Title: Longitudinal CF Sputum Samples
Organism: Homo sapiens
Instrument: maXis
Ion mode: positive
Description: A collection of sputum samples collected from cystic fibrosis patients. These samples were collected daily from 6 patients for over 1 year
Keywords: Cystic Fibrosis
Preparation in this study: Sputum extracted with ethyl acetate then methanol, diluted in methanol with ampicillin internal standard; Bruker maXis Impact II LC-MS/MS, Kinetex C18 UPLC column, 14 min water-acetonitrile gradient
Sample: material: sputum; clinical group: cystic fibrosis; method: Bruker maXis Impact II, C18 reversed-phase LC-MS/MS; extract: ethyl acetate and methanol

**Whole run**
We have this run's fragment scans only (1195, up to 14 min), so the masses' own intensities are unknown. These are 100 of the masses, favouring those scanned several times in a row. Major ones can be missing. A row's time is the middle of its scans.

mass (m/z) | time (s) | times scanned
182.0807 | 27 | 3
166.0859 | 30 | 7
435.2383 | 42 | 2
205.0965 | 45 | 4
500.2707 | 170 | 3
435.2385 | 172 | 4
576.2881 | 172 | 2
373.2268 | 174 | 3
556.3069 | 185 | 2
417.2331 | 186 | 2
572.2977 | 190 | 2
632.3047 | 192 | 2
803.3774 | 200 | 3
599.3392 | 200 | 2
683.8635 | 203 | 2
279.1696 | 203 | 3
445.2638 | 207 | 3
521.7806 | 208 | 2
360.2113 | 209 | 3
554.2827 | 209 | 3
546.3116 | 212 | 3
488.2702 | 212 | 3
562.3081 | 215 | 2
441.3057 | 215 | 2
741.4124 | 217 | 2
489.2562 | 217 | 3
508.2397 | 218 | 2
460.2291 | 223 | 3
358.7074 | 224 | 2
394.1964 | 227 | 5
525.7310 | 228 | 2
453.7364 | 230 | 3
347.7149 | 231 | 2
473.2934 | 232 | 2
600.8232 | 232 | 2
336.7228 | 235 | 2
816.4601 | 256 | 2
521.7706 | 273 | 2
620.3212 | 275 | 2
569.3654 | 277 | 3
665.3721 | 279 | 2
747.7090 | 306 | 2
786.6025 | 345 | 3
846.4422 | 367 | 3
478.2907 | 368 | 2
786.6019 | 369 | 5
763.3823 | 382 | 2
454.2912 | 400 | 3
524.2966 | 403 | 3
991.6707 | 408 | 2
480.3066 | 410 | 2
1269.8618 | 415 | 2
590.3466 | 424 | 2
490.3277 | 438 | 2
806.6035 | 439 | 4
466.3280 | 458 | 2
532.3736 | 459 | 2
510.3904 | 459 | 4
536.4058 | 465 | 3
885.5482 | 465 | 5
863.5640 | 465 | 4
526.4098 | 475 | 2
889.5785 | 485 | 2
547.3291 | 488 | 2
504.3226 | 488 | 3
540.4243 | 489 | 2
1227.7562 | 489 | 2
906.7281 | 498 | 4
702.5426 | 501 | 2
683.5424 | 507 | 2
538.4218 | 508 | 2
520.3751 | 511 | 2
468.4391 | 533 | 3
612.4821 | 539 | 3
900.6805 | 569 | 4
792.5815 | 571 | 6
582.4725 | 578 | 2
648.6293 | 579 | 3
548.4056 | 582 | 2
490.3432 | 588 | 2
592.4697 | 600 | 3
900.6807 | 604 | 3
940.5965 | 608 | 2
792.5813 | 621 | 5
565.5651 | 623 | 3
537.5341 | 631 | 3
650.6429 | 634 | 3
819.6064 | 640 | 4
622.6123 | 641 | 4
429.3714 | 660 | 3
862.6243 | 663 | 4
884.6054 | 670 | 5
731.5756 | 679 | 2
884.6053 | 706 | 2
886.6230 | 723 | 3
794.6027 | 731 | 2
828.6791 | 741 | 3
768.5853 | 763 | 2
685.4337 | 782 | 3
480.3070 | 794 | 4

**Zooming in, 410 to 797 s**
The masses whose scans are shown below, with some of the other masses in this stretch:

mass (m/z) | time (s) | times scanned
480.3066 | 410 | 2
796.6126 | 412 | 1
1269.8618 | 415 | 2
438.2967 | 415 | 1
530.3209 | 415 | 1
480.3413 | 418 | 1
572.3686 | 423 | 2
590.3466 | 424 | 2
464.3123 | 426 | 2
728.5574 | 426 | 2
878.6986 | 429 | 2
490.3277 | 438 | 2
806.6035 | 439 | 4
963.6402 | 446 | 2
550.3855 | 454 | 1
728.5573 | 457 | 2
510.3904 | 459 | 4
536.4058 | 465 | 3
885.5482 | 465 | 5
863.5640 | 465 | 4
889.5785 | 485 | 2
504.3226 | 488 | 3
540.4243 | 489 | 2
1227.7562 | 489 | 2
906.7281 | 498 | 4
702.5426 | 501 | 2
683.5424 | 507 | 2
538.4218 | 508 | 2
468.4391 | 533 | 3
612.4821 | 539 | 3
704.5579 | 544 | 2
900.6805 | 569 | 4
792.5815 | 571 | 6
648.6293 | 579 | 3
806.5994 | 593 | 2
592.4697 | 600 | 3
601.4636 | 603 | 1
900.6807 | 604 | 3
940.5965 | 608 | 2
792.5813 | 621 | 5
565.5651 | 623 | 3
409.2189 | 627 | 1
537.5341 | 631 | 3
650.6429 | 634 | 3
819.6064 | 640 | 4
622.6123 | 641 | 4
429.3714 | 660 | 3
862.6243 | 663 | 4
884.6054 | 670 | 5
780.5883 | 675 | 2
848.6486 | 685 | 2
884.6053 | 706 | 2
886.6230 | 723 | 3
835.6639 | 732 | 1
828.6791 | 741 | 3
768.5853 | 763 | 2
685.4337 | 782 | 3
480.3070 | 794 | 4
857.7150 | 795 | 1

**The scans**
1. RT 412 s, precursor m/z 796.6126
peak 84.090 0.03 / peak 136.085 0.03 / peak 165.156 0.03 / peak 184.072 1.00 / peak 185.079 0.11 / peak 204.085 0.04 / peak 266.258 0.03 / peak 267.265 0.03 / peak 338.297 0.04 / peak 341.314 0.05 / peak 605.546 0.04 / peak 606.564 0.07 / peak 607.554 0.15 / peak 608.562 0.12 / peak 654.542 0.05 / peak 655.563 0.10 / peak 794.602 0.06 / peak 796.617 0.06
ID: Tentative composition C44H88NNaO7P+. Another ion of the same compound would help confirm this. (p = 0.71)

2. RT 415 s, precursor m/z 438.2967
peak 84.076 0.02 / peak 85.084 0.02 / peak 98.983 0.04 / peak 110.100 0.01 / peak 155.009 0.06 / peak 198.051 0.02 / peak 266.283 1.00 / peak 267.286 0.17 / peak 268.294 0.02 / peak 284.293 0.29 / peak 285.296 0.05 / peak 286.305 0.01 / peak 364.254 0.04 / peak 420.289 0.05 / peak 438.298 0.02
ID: Tentative composition C21H45NO6P+. Another ion of the same compound would help confirm this. (p = 0.87).
Assigned peaks: 266.283 C18H36N+ | 284.293 C18H38NO+ | 438.298 C21H45NO6P+ (precursor)

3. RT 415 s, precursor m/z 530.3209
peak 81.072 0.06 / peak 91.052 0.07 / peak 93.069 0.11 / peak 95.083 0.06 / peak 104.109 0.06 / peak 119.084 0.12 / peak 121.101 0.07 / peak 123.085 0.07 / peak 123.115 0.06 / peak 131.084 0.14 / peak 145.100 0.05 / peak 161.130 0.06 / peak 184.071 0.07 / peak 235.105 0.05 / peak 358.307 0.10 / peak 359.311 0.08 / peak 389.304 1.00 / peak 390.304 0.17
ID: Tentative composition C27H49NO7P+. (p = 0.83). Likely class: Glycerophospholipids.
Assigned peaks: 93.069 C7H9+ | 121.101 C9H13+ | 131.084 C10H11+ | 389.304 C25H41O3+

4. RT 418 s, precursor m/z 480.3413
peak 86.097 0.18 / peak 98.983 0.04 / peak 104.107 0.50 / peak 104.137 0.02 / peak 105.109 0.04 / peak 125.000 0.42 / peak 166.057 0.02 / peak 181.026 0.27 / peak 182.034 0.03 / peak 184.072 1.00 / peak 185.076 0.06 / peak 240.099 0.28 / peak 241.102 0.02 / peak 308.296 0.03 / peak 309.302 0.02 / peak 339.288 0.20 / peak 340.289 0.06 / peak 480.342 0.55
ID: Likely formula C24H50NO6P ([M+H]+, ion C24H51NO6P+). (p = 0.98). Likely class: Glycerophospholipids.
Assigned peaks: 104.107 C5H14NO+ | 125.000 C2H6O4P+ | 181.026 C5H10O5P+ | 240.099 C8H19NO5P+ | 339.288 C21H39O3+ | 480.342 C24H51NO6P+ (precursor)

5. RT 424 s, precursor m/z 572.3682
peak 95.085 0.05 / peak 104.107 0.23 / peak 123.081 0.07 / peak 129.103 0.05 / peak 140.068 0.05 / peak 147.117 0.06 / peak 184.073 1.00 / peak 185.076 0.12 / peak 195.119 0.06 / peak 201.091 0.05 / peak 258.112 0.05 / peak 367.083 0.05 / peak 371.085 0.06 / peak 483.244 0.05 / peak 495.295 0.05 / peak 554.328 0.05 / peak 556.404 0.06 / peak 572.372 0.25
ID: LPC 22:4, C30H54NO7P, [M+H]+; lysophosphatidylcholine by its class-specific fragments.
Assigned peaks: 95.085 C7H11+ | 104.107 C5H14NO+ | 258.112 C15H16NO3+ | 572.372 C30H55NO7P+ (precursor)

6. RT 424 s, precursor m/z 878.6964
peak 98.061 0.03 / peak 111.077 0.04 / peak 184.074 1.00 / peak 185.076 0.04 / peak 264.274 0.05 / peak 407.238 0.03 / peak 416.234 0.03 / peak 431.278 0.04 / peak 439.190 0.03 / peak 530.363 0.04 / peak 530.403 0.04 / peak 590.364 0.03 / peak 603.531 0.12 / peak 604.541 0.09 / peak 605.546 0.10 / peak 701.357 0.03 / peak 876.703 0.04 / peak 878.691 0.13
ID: Lipid: PC O-44:5 (C52H96NO7P, [M+H]+). Only the total of carbons and double bonds is known.
Assigned peaks: 603.531 C39H71O4+ | 604.541 C35H75NO4P+ | 605.546 C39H73O4+ | 878.691 C52H97NO7P+ (precursor)

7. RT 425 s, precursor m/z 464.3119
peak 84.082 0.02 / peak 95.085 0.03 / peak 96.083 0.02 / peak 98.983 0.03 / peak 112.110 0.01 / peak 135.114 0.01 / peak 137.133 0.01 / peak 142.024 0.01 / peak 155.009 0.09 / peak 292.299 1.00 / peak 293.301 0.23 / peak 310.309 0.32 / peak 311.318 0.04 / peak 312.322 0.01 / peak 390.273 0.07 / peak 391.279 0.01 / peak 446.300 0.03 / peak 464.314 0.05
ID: C23H46NO6P, seen as [M+H]+: LPE O-18:2. Compound class: ether lysophosphatidylethanolamine.
Assigned peaks: 155.009 C3H8O5P+ | 292.299 C20H38N+ | 310.309 C20H40NO+ | 390.273 C20H41NO4P+ (loss of C3H6O2) | 446.300 C23H45NO5P+ (loss of H2O) | 464.314 C23H47NO6P+ (precursor)

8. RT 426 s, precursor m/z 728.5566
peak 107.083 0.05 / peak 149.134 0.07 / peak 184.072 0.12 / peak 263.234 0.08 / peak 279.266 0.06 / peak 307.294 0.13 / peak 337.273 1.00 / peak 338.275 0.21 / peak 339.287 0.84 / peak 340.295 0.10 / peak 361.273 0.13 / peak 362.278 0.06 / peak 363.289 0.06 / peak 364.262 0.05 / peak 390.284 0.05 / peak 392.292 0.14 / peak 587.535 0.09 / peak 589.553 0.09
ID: The ion is C41H79NO7P+. (p = 0.98). Likely class: Glycerophospholipids.
Assigned peaks: 279.266 C19H35O+ | 337.273 C21H37O3+ | 339.287 C21H39O3+ | 361.273 C23H37O3+ | 363.289 C23H39O3+ | 364.262 C25H34NO+ | 587.535 C39H71O3+ | 589.553 C39H73O3+

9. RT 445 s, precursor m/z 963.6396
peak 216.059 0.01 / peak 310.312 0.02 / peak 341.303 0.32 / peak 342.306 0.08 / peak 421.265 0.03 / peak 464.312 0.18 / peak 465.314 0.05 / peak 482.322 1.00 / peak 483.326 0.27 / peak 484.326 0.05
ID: The ion is C46H97N2O14P2+. (p = 0.95). Likely class: Glycerophospholipids.
Assigned peaks: 341.303 C21H41O3+ | 482.322 C23H49NO7P+

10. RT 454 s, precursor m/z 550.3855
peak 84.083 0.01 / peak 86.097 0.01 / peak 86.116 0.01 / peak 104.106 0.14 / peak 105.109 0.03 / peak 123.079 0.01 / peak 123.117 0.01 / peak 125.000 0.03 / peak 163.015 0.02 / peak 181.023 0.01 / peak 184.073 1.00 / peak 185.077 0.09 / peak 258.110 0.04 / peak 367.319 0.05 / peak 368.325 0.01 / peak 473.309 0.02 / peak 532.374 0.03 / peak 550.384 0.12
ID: [M+H]+ of LPC 20:1, C28H56NO7P (rule-based lipid annotation).
Assigned peaks: 104.106 C5H14NO+ | 367.319 C23H43O3+ | 550.384 C28H57NO7P+ (precursor)

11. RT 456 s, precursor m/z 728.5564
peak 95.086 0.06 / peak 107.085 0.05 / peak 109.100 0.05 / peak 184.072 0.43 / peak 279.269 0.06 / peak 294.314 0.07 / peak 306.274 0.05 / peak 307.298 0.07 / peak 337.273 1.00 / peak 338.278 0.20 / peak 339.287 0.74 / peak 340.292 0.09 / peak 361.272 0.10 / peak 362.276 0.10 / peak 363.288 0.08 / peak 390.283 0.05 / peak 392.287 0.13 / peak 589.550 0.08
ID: [M+H]+ of PE O-36:3, C41H78NO7P. (p = 0.92).
Assigned peaks: 107.085 C8H11+ | 109.100 C8H13+ | 294.314 C20H40N+ | 307.298 C21H39O+ | 337.273 C21H37O3+ | 339.287 C21H39O3+ | 361.272 C23H37O3+ | 363.288 C23H39O3+

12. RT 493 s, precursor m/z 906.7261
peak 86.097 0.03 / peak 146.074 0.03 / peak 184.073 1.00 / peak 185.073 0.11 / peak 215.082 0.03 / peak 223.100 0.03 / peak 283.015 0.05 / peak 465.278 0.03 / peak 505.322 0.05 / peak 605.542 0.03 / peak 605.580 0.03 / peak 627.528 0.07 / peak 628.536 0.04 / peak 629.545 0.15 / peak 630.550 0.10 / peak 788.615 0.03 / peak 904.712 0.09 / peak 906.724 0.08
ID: Probably PC O-46:5, C54H100NO7P, as [M+H]+. (p = 0.75)

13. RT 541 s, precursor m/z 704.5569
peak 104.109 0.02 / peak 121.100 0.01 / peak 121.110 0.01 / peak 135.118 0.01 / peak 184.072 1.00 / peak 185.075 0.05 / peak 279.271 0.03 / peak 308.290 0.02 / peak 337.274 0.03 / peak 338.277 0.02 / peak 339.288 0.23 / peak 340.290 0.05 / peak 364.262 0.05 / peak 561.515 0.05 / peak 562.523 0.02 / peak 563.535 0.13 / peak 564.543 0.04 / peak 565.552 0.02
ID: Tentative composition C39H79NO7P+. (p = 0.87). Likely class: Glycerophospholipids.
Assigned peaks: 339.288 C21H39O3+ | 364.262 C25H34NO+ | 563.535 C37H71O3+

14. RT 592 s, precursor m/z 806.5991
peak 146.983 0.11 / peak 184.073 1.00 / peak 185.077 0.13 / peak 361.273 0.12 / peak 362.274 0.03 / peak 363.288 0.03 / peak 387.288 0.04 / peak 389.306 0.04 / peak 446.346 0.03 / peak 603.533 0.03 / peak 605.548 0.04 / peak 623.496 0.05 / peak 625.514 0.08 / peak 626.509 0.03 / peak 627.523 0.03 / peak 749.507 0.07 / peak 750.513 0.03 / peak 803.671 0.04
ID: Tentative composition C47H85NO7P+. A better scan would help confirm this. (p = 0.71).
Assigned peaks: 361.273 C23H37O3+ | 623.496 C34H72O7P+

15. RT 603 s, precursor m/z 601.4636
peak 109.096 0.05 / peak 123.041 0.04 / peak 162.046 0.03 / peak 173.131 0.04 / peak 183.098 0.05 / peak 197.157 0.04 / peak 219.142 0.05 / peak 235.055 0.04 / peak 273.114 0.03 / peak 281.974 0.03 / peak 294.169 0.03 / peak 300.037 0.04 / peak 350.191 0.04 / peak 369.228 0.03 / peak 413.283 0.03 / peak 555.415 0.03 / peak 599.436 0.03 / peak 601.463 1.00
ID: Tentative composition C32H66NaO8+. Another ion of the same compound would help confirm this.

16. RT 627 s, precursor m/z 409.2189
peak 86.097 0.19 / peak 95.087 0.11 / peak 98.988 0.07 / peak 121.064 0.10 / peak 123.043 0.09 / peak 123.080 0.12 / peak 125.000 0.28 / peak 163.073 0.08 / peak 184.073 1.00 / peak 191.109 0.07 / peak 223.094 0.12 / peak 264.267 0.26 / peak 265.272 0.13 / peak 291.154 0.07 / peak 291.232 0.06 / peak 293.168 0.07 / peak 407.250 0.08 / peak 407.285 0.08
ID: Small ions: 123.080 C8H11O+, 86.097 C5H12N+.

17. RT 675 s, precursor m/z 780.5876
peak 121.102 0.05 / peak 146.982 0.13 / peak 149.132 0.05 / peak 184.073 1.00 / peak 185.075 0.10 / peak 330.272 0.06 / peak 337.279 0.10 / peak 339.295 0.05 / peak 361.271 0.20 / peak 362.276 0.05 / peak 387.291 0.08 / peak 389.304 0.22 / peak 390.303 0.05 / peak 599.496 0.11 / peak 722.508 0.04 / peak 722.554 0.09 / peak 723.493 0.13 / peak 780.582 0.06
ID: Likely formula C45H82NO7P ([M+H]+, ion C45H83NO7P+). (p = 0.75). Likely class: Glycerophospholipids. A better scan would help confirm this.
Assigned peaks: 149.132 C11H17+ | 361.271 C23H37O3+ | 389.304 C25H41O3+ | 722.508 C41H73NO7P+ (loss of C4H10) | 780.582 C45H83NO7P+ (precursor)

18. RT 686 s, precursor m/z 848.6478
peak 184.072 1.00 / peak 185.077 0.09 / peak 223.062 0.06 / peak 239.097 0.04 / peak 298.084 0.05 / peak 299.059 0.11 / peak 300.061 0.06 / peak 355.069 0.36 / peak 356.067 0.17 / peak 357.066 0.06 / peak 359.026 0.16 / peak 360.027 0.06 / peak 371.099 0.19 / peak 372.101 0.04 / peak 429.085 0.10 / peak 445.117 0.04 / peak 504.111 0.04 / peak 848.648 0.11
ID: [M+H]+ of PC O-42:6, C50H90NO7P (rule-based lipid annotation).
Assigned peaks: 300.061 C12H15NO6P+ | 848.648 C50H91NO7P+ (precursor)

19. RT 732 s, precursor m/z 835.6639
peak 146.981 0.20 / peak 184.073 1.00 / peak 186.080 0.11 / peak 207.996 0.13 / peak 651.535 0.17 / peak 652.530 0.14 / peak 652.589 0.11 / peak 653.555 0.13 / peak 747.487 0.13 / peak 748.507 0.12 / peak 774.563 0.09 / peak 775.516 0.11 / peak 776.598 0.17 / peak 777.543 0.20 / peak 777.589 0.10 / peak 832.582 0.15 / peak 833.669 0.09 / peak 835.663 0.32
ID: A weak lead: SM 44:5;O2, C49H91N2O6P, [M+H]+. (p = 0.58).
Assigned peaks: 651.535 C39H74NO4P+• | 652.530 C38H73N2O4P+• | 653.555 C35H78N2O6P+ | 777.589 C45H82N2O6P+ (loss of C4H10) | 835.663 C49H92N2O6P+ (precursor)

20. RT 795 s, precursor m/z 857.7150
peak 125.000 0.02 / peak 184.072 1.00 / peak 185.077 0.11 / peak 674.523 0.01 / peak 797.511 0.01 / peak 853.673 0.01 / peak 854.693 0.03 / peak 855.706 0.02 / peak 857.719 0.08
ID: A weak lead: PC O-42:2, C50H98NO7P, [M+H]+. The selected precursor is its M+1 isotope peak. (p = 0.62)

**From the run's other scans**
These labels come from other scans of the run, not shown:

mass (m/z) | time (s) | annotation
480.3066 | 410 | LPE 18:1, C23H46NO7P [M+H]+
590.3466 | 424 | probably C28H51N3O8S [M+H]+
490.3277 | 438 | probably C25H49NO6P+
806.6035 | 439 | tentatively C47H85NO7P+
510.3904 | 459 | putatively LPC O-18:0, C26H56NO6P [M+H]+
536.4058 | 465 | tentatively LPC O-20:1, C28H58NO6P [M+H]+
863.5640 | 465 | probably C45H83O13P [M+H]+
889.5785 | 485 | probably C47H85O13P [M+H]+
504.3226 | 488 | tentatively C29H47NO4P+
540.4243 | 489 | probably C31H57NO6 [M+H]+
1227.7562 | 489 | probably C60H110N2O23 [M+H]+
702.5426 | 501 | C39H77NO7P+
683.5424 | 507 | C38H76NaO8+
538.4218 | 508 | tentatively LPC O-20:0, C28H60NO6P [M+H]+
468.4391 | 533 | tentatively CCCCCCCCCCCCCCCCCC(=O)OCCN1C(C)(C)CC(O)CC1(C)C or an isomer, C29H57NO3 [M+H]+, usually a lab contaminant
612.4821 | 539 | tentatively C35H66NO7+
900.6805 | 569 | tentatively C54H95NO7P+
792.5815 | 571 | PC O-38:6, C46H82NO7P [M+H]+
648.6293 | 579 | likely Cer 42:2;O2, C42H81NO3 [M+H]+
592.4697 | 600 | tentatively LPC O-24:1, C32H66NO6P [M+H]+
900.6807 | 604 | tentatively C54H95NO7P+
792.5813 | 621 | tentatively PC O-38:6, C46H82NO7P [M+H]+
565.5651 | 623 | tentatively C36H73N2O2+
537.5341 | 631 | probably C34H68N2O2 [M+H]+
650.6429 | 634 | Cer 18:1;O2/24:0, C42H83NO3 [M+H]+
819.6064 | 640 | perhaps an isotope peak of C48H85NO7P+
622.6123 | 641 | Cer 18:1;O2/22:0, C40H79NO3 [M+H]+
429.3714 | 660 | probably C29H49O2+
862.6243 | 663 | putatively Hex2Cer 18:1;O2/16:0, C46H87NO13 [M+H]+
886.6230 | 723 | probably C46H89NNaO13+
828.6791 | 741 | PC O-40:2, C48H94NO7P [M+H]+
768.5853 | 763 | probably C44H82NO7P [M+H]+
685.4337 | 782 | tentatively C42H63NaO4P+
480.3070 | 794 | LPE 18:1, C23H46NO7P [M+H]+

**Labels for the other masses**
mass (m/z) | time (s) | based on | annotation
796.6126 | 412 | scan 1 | tentatively C44H88NNaO7P+
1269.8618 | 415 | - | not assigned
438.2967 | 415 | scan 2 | tentatively C21H45NO6P+
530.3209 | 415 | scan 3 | tentatively C27H49NO7P+
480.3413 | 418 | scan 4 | probably C24H50NO6P [M+H]+
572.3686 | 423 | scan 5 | LPC 22:4, C30H54NO7P [M+H]+
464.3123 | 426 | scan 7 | putatively LPE O-18:2, C23H46NO6P [M+H]+
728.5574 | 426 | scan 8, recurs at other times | C41H79NO7P+ (perhaps background, or a peak's tail)
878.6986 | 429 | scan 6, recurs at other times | PC O-44:5, C52H96NO7P [M+H]+ (perhaps background, or a peak's tail)
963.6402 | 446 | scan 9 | C46H97N2O14P2+
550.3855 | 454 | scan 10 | LPC 20:1, C28H56NO7P [M+H]+
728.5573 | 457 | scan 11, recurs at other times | PE O-36:3, C41H78NO7P [M+H]+ (perhaps background, or a peak's tail)
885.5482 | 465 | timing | probably [M+Na]+ of the molecule that gives 863.5640 (C45H83O13P)
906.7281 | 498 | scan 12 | likely PC O-46:5, C54H100NO7P [M+H]+
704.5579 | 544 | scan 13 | tentatively C39H79NO7P+
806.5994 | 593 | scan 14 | tentatively C47H85NO7P+
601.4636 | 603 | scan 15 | tentatively C32H66NaO8+
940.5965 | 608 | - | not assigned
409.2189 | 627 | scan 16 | not assigned
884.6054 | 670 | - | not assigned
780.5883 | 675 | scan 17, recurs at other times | probably C45H82NO7P [M+H]+ (perhaps background, or a peak's tail)
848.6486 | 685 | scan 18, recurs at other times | PC O-42:6, C50H90NO7P [M+H]+ (perhaps background, or a peak's tail)
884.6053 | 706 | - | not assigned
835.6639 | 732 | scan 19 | tentatively SM 44:5;O2, C49H91N2O6P [M+H]+
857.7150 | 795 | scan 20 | perhaps an isotope peak of C50H99NO7P+

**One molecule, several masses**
- At 465 s, 2 masses probably come from one molecule, C45H83O13P: 863.5640 [M+H]+ and 885.5482 [M+Na]+.